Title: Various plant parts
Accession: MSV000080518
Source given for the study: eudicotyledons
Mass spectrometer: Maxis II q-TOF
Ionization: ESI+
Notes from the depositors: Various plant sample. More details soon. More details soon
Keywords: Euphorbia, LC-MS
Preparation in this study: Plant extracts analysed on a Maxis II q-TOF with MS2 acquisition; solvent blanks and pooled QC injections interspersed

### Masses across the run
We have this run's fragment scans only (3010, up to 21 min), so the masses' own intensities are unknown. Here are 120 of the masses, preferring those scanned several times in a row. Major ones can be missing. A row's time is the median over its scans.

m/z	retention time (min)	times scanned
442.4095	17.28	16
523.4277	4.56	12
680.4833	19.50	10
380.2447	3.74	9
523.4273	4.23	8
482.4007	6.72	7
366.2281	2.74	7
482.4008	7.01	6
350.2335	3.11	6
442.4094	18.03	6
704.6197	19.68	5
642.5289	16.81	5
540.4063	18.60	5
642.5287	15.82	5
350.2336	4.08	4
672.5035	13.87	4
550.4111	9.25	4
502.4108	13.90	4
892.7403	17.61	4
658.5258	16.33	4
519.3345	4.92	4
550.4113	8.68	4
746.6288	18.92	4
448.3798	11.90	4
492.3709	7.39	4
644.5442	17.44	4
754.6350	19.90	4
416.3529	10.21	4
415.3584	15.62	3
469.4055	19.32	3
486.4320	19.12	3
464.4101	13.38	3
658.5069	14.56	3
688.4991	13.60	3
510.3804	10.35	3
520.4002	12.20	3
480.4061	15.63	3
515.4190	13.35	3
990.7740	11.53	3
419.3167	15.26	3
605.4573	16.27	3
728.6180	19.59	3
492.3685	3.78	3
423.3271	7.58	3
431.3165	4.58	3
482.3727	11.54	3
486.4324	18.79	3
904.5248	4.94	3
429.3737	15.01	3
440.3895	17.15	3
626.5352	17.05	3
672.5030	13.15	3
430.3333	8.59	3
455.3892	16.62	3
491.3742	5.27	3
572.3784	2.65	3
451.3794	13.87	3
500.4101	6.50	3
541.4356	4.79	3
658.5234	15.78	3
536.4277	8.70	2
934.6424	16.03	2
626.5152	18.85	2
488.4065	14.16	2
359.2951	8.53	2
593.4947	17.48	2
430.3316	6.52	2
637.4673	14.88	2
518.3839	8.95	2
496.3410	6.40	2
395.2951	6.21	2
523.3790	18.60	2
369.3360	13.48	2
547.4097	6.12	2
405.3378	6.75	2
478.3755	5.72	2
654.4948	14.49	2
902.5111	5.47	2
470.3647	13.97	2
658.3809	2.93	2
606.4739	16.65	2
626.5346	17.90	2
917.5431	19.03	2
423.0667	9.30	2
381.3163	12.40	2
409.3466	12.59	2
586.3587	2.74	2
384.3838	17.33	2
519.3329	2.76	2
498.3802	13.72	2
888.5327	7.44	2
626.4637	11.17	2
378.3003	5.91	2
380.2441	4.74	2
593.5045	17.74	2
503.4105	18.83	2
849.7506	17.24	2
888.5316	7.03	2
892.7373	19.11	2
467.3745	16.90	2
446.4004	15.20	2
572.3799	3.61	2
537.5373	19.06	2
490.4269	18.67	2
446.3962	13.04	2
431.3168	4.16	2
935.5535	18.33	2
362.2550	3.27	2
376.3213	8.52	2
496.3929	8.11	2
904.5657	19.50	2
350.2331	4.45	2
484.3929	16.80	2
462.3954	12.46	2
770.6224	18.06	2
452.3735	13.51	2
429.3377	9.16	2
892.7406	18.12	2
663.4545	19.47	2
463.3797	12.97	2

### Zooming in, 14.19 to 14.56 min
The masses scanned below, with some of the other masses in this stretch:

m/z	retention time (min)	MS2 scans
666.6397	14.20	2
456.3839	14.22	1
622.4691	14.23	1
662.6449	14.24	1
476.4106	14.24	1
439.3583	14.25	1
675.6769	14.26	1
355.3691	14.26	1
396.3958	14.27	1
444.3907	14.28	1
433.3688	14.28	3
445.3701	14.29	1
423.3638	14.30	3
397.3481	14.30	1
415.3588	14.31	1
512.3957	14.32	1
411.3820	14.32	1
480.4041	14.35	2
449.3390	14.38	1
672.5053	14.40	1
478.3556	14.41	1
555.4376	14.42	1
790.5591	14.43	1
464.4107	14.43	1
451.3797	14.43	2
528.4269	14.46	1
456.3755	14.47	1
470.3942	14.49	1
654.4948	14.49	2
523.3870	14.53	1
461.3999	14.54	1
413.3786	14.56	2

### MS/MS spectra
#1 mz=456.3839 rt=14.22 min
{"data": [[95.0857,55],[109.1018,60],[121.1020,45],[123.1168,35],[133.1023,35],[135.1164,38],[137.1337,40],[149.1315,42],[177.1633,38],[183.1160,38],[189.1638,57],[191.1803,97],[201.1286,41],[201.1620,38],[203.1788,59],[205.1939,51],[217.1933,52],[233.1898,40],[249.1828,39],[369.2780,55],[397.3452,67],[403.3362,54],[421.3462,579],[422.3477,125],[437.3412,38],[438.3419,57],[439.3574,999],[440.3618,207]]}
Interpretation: Ion formula C30H50NO2+; adduct and structure open.
Fragment ions:
- 439.3574 = C30H47O2+ loss of NH3
- 421.3462 = C30H45O+ loss of H2O + NH3
- 403.3362 = C30H43+ loss of 2 H2O + NH3
- 397.3452 = C28H45O+ loss of C2H5NO
- 369.2780 = C25H37O2+ loss of C5H13N
- 203.1788 = C15H23+
- 191.1803 = C14H23+
- 189.1638 = C14H21+
- 109.1018 = C8H13+
- 95.0857 = C7H11+

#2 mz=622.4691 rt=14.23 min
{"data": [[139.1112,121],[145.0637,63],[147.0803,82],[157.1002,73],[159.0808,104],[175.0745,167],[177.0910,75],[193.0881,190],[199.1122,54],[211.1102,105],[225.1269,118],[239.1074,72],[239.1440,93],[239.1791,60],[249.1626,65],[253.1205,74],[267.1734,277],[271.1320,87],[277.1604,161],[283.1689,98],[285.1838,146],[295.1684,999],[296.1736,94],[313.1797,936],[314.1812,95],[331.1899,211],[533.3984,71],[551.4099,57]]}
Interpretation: C36H64NO7+; most likely C36H60O7 as [M+NH4]+. No structure assigned.
Fragment ions:
- 551.4099 = C36H55O4+
- 533.3984 = C36H53O3+
- 331.1899 = C20H27O4+
- 313.1797 = C20H25O3+
- 295.1684 = C20H23O2+
- 285.1838 = C19H25O2+
- 283.1689 = C19H23O2+
- 271.1320 = C17H19O3+
- 267.1734 = C19H23O+
- 249.1626 = C19H21+
- 239.1791 = C18H23+
- 239.1440 = C17H19O+
- 239.1074 = C16H15O2+
- 225.1269 = C16H17O+
- 199.1122 = C14H15O+
- 193.0881 = C14H11N+•
- 177.0910 = C11H13O2+
- 175.0745 = C11H11O2+
- 159.0808 = C11H11O+
- 157.1002 = C12H13+
- 147.0803 = C10H11O+
- 139.1112 = C9H15O+

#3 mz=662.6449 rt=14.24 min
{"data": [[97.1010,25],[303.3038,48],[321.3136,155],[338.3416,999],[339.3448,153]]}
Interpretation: Candidate ion formulas, none certain: C43H84NO3+ 0.82. Assuming C43H84NO3+: fragments: 338.3416 C22H44NO+, 321.3136 C22H41O+, 303.3038 C22H39+. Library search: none.

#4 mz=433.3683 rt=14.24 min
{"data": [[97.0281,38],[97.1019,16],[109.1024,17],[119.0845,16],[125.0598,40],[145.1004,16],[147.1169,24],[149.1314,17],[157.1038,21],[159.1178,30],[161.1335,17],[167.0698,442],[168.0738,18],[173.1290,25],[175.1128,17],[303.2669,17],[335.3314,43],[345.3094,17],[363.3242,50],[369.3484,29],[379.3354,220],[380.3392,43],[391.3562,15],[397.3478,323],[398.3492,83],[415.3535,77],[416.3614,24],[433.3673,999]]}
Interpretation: C28H49O3+; most likely C28H48O3 as [M+H]+. No structure assigned.
Fragment ions:
- 433.3673 = precursor
- 397.3478 = C28H45O+ loss of 2 H2O
- 379.3354 = C28H43+ loss of 3 H2O
- 363.3242 = C24H43O2+ loss of C4H6O
- 335.3314 = C23H43O+ loss of C5H6O2
- 167.0698 = C9H11O3+
- 125.0598 = C7H9O2+
- 97.0281 = C5H5O2+

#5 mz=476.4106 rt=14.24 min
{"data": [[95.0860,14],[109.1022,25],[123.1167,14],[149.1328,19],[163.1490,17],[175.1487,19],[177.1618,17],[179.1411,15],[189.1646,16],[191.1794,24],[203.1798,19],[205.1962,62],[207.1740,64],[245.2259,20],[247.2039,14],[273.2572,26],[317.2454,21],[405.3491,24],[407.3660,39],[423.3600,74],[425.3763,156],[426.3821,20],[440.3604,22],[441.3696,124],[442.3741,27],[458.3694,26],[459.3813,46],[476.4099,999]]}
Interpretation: C30H54NO3+; most likely C30H50O3 as [M+NH4]+. No structure assigned.

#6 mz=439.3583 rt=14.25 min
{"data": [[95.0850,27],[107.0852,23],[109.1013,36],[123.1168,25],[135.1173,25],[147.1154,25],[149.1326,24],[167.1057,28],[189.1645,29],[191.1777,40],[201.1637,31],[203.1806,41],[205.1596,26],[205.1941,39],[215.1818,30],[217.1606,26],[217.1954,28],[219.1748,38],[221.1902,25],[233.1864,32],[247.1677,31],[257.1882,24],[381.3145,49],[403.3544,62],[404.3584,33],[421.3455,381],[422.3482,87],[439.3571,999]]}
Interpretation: Ion formula C30H47O2+; adduct and structure open.
Fragment ions:
- 439.3571 = precursor
- 421.3455 = C30H45O+ loss of H2O
- 381.3145 = C27H41O+ loss of C3H6O
- 221.1902 = C15H25O+
- 219.1748 = C15H23O+
- 217.1954 = C16H25+
- 205.1941 = C15H25+
- 205.1596 = C14H21O+
- 201.1637 = C15H21+
- 189.1645 = C14H21+
- 167.1057 = C10H15O2+
- 109.1013 = C8H13+
- 107.0852 = C8H11+
- 95.0850 = C7H11+

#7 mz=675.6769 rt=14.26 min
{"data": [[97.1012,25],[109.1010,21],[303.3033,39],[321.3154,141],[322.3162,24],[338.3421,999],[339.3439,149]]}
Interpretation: Ion formula C44H87N2O2+; adduct and structure open. Likely class: Fatty Acyls.
Fragment ions:
- 338.3421 = C22H44NO+
- 321.3154 = C22H41O+

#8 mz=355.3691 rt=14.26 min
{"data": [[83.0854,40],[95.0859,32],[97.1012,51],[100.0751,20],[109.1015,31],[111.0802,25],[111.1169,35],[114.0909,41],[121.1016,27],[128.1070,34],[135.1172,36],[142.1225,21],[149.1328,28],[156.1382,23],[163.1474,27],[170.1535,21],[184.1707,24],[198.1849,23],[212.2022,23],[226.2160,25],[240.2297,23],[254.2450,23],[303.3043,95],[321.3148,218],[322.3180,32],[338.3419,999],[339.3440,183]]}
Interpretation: Best ion formula, uncertain: C22H47N2O+.
Fragment ions:
- 338.3419 = C22H44NO+ loss of NH3
- 114.0909 = C6H12NO+
- 97.1012 = C7H13+
- 83.0854 = C6H11+

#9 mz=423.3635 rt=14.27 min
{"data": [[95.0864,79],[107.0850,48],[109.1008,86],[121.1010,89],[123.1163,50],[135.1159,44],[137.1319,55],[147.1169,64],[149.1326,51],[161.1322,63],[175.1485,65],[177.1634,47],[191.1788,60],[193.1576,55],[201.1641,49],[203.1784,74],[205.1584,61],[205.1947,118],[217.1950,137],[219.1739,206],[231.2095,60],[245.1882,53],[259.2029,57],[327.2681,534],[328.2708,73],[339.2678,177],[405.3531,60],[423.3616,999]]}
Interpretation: Best ion formula, uncertain: C30H47O+.
Fragment ions:
- 423.3616 = precursor
- 405.3531 = C30H45+ loss of H2O
- 339.2678 = C24H35O+ loss of C6H12
- 327.2681 = C23H35O+ loss of C7H12
- 231.2095 = C17H27+
- 219.1739 = C15H23O+
- 217.1950 = C16H25+
- 205.1947 = C15H25+
- 205.1584 = C14H21O+
- 203.1784 = C15H23+
- 201.1641 = C15H21+
- 193.1576 = C13H21O+
- 191.1788 = C14H23+
- 177.1634 = C13H21+
- 137.1319 = C10H17+
- 109.1008 = C8H13+
- 107.0850 = C8H11+
- 95.0864 = C7H11+

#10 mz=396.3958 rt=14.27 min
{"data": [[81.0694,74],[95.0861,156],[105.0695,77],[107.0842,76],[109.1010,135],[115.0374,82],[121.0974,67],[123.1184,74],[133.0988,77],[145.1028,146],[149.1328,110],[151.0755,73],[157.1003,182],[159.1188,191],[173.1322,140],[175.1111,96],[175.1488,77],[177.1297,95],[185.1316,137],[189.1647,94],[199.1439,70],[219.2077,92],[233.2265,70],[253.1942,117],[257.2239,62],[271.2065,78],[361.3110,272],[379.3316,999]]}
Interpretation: Best ion formula, uncertain: C24H50N3O+. Another ion of the same compound would help confirm this. Much of the strong signal is not assigned to this ion.

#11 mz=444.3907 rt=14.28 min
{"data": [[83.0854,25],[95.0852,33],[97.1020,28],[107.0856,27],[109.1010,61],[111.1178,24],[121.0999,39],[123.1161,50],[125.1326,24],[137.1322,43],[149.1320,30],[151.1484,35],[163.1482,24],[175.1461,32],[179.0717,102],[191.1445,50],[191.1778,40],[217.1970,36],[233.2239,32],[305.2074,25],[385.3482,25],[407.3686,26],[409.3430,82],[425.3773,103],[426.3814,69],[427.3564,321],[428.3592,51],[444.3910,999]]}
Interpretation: Low-mass fragments fit 151.1484 C11H19+, 137.1322 C10H17+, 125.1326 C9H17+, 109.1010 C8H13+, 107.0856 C8H11+, 97.1020 C7H13+, 95.0852 C7H11+, 83.0854 C6H11+. Formula: undetermined. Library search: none.

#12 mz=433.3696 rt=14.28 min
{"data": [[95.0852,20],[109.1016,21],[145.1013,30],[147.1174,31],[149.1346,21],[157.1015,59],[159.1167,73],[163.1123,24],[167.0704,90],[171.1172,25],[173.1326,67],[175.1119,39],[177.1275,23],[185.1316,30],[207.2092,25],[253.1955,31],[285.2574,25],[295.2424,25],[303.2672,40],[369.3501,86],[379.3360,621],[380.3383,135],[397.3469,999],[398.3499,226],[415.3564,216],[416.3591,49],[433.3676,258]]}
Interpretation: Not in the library, but it fragments like cholestan-6-oxo-3,5-diol (LMST01010126) (CC(C)CCCC(C)C1CCC2C3CC(=O)C4(O)CC(O)CCC4(C)C3CCC12C) offset by +14.0157 = +CH2. That gives C28H48O3 ([M+H]+). Treat the relationship as a lead only.
Fragment ions:
- 433.3676 = precursor
- 415.3564 = C28H47O2+ loss of H2O
- 397.3469 = C28H45O+ loss of 2 H2O
- 379.3360 = C28H43+ loss of 3 H2O
- 369.3501 = C27H45+ loss of CH2O2 + H2O
- 185.1316 = C14H17+
- 177.1275 = C12H17O+
- 175.1119 = C12H15O+
- 173.1326 = C13H17+
- 171.1172 = C13H15+
- 163.1123 = C11H15O+
- 159.1167 = C12H15+
- 157.1015 = C12H13+
- 145.1013 = C11H13+
- 109.1016 = C8H13+
- 95.0852 = C7H11+

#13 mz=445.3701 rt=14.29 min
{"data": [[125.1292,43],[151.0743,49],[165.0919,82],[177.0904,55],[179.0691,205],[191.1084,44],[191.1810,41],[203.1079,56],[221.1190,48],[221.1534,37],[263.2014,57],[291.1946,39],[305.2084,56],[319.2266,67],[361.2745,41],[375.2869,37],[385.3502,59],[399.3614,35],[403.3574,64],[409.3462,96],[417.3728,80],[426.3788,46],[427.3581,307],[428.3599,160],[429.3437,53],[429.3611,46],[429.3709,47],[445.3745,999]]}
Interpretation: Mass differences fit H2O to 427.3581, C2H2O to 403.3574. Formula: undetermined. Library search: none.

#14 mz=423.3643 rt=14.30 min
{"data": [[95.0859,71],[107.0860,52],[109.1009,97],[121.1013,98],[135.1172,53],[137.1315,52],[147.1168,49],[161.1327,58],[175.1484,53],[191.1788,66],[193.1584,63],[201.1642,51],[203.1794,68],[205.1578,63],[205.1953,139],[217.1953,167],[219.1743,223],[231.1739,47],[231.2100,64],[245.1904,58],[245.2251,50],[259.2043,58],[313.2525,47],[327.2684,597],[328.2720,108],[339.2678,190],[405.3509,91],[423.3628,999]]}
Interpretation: Best ion formula, uncertain: C30H47O+.
Fragment ions:
- 423.3628 = precursor
- 405.3509 = C30H45+ loss of H2O
- 339.2678 = C24H35O+ loss of C6H12
- 327.2684 = C23H35O+ loss of C7H12
- 313.2525 = C22H33O+
- 259.2043 = C18H27O+
- 245.2251 = C18H29+
- 245.1904 = C17H25O+
- 231.2100 = C17H27+
- 231.1739 = C16H23O+
- 219.1743 = C15H23O+
- 217.1953 = C16H25+
- 205.1953 = C15H25+
- 205.1578 = C14H21O+
- 203.1794 = C15H23+
- 201.1642 = C15H21+
- 193.1584 = C13H21O+
- 191.1788 = C14H23+
- 137.1315 = C10H17+
- 109.1009 = C8H13+
- 107.0860 = C8H11+
- 95.0859 = C7H11+

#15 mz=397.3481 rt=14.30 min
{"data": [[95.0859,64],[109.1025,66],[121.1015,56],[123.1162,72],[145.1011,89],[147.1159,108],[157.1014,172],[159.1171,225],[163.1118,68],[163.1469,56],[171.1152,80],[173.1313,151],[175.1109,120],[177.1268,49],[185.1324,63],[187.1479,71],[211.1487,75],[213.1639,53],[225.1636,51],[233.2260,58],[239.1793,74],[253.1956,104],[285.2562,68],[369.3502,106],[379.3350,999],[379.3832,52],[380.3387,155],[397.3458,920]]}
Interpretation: Ion formula C28H45O+; adduct and structure open.
Fragment ions:
- 397.3458 = precursor
- 379.3350 = C28H43+ loss of H2O
- 369.3502 = C27H45+ loss of CO
- 285.2562 = C21H33+
- 253.1956 = C19H25+
- 239.1793 = C18H23+
- 233.2260 = C17H29+
- 225.1636 = C17H21+
- 213.1639 = C16H21+
- 211.1487 = C16H19+
- 187.1479 = C14H19+
- 185.1324 = C14H17+
- 177.1268 = C12H17O+
- 175.1109 = C12H15O+
- 163.1118 = C11H15O+
- 159.1171 = C12H15+
- 157.1014 = C12H13+
- 145.1011 = C11H13+
- 95.0859 = C7H11+

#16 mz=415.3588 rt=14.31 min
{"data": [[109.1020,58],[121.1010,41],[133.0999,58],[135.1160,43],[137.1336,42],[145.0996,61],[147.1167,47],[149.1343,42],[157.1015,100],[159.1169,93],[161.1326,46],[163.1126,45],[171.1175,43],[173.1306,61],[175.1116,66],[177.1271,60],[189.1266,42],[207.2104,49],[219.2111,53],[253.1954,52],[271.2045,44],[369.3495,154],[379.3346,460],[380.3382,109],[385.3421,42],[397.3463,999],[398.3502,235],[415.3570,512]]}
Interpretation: Ion formula C28H47O2+; adduct and structure open.
Fragment ions:
- 415.3570 = precursor
- 397.3463 = C28H45O+ loss of H2O
- 379.3346 = C28H43+ loss of 2 H2O
- 369.3495 = C27H45+ loss of CH2O2
- 271.2045 = C19H27O+
- 219.2111 = C16H27+
- 207.2104 = C15H27+
- 189.1266 = C13H17O+
- 177.1271 = C12H17O+
- 175.1116 = C12H15O+
- 171.1175 = C13H15+
- 163.1126 = C11H15O+
- 159.1169 = C12H15+
- 157.1015 = C12H13+
- 109.1020 = C8H13+

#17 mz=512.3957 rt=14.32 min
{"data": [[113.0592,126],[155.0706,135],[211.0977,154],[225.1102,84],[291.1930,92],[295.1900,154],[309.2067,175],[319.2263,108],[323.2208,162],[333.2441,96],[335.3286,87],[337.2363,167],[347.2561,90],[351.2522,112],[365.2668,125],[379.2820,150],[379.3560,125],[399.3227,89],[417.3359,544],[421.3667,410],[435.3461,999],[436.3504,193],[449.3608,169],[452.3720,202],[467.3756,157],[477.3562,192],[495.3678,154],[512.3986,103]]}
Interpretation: Best ion formula, uncertain: C29H54NO6+.
Fragment ions:
- 512.3986 = precursor
- 495.3678 = C29H51O6+ loss of NH3
- 477.3562 = C29H49O5+ loss of H2O + NH3
- 467.3756 = C28H51O5+ loss of CH3NO
- 452.3720 = C27H50NO4+ loss of C2H4O2
- 449.3608 = C28H49O4+ loss of CH5NO2
- 435.3461 = C27H47O4+ loss of C2H7NO2
- 421.3667 = C27H49O3+ loss of C2H5NO3
- 417.3359 = C27H45O3+
- 379.3560 = C25H47O2+
- 365.2668 = C22H37O4+
- 351.2522 = C21H35O4+
- 337.2363 = C20H33O4+
- 323.2208 = C19H31O4+
- 309.2067 = C18H29O4+
- 295.1900 = C17H27O4+
- 155.0706 = C8H11O3+
- 113.0592 = C6H9O2+

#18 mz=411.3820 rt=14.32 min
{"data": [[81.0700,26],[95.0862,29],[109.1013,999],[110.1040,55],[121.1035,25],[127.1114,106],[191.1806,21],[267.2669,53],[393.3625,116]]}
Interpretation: Ion formula C26H51O3+; adduct and structure open.
Fragment ions:
- 267.2669 = C18H35O+
- 127.1114 = C8H15O+
- 109.1013 = C8H13+

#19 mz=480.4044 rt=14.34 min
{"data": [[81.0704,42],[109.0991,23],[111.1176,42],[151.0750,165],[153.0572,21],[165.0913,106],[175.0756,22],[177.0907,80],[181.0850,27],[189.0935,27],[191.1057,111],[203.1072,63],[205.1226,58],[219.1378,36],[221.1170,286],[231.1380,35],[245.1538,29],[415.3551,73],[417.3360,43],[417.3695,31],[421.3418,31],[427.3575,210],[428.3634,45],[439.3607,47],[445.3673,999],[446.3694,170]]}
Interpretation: C29H54NO4+; most likely C29H50O4 as [M+NH4]+. No structure assigned. Likely class: Prenol lipids.
Fragment ions:
- 445.3673 = C29H49O3+ loss of H2O + NH3
- 427.3575 = C29H47O2+ loss of 2 H2O + NH3
- 417.3360 = C27H45O3+
- 415.3551 = C28H47O2+
- 221.1170 = C13H17O3+
- 205.1226 = C13H17O2+
- 203.1072 = C13H15O2+
- 191.1057 = C12H15O2+
- 177.0907 = C11H13O2+
- 165.0913 = C10H13O2+
- 151.0750 = C9H11O2+
- 111.1176 = C8H15+
- 81.0704 = C6H9+

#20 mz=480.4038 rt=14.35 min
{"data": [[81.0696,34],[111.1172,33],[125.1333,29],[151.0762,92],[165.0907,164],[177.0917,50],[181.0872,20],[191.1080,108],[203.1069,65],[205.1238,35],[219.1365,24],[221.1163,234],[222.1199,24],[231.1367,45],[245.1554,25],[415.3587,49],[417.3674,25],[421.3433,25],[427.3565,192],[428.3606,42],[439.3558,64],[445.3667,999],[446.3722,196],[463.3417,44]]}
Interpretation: C29H54NO4+; most likely C29H50O4 as [M+NH4]+. No structure assigned.
Fragment ions:
- 445.3667 = C29H49O3+ loss of H2O + NH3
- 427.3565 = C29H47O2+ loss of 2 H2O + NH3
- 415.3587 = C28H47O2+
- 231.1367 = C15H19O2+
- 221.1163 = C13H17O3+
- 203.1069 = C13H15O2+
- 177.0917 = C11H13O2+
- 165.0907 = C10H13O2+
- 151.0762 = C9H11O2+

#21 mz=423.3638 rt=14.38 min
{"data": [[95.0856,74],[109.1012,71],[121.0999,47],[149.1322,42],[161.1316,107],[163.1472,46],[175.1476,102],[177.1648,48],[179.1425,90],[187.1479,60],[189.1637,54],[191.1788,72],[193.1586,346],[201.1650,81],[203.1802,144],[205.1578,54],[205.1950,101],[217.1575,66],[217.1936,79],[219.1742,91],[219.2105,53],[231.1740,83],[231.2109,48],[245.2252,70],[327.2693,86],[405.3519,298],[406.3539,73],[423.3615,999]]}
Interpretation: Ion formula C30H47O+; adduct and structure open.
Fragment ions:
- 423.3615 = precursor
- 405.3519 = C30H45+ loss of H2O
- 327.2693 = C23H35O+ loss of C7H12
- 245.2252 = C18H29+
- 231.2109 = C17H27+
- 231.1740 = C16H23O+
- 219.2105 = C16H27+
- 219.1742 = C15H23O+
- 217.1575 = C15H21O+
- 205.1950 = C15H25+
- 205.1578 = C14H21O+
- 203.1802 = C15H23+
- 193.1586 = C13H21O+
- 191.1788 = C14H23+
- 189.1637 = C14H21+
- 187.1479 = C14H19+
- 179.1425 = C12H19O+
- 109.1012 = C8H13+
- 95.0856 = C7H11+

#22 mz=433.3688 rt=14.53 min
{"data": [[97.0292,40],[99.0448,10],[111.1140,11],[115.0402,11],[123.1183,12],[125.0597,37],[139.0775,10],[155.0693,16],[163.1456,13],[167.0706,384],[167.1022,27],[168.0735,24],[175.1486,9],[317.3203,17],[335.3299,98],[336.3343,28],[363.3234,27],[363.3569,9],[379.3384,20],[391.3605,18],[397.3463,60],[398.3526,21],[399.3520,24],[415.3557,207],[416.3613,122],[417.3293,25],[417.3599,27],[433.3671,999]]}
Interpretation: Best ion formula, uncertain: C28H49O3+.
Fragment ions:
- 433.3671 = precursor
- 415.3557 = C28H47O2+ loss of H2O
- 397.3463 = C28H45O+ loss of 2 H2O
- 335.3299 = C23H43O+ loss of C5H6O2
- 317.3203 = C23H41+
- 167.0706 = C9H11O3+
- 155.0693 = C8H11O3+
- 125.0597 = C7H9O2+
- 97.0292 = C5H5O2+
Candidates for C28H48O3 [M+H]+, with the chance of each:
- Cc1c(C)c2c(c(O)c1O)CCC(C)(CCCC(C)CCCC(C)CCCC(C)C)O2 0.12
- CC1=C(C)C2(O)OC(C)(CCCC(C)CCCC(C)CCCC(C)C)CCC2=CC1=O 0.04
- COc1cc2c(c(C)c1O)OC(C)(CCCC(C)CCCC(C)CCCC(C)C)CC2 0.03
- none of these 0.81

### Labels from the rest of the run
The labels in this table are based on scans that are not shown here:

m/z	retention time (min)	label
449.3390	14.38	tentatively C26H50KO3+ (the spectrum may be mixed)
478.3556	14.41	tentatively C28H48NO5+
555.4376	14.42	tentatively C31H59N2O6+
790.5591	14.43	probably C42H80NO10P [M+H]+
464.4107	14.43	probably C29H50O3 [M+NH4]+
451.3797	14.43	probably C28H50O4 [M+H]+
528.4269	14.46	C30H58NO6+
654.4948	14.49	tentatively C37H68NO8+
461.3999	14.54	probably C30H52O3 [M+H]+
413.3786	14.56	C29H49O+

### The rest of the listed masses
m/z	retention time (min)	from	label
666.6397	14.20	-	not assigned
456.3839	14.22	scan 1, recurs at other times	C30H50NO2+ (perhaps background, or a peak's tail)
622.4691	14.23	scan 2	probably C36H60O7 [M+NH4]+
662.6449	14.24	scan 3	not assigned
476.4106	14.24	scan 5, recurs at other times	probably C30H50O3 [M+NH4]+ (perhaps background, or a peak's tail)
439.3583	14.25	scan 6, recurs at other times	C30H47O2+ (perhaps background, or a peak's tail)
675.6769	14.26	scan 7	C44H87N2O2+
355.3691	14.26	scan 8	tentatively C22H47N2O+
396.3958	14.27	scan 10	tentatively C24H50N3O+ (the spectrum may be mixed)
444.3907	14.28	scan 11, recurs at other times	not assigned (perhaps background, or a peak's tail)
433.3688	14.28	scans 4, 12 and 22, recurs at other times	probably C28H48O3 [M+H]+ (perhaps background, or a peak's tail)
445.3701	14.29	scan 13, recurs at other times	not assigned (perhaps background, or a peak's tail)
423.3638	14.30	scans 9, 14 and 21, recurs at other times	tentatively C30H47O+ (perhaps background, or a peak's tail)
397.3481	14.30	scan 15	C28H45O+
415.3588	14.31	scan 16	C28H47O2+
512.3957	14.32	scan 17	tentatively C29H54NO6+
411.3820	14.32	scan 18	C26H51O3+
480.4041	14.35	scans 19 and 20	probably C29H50O4 [M+NH4]+
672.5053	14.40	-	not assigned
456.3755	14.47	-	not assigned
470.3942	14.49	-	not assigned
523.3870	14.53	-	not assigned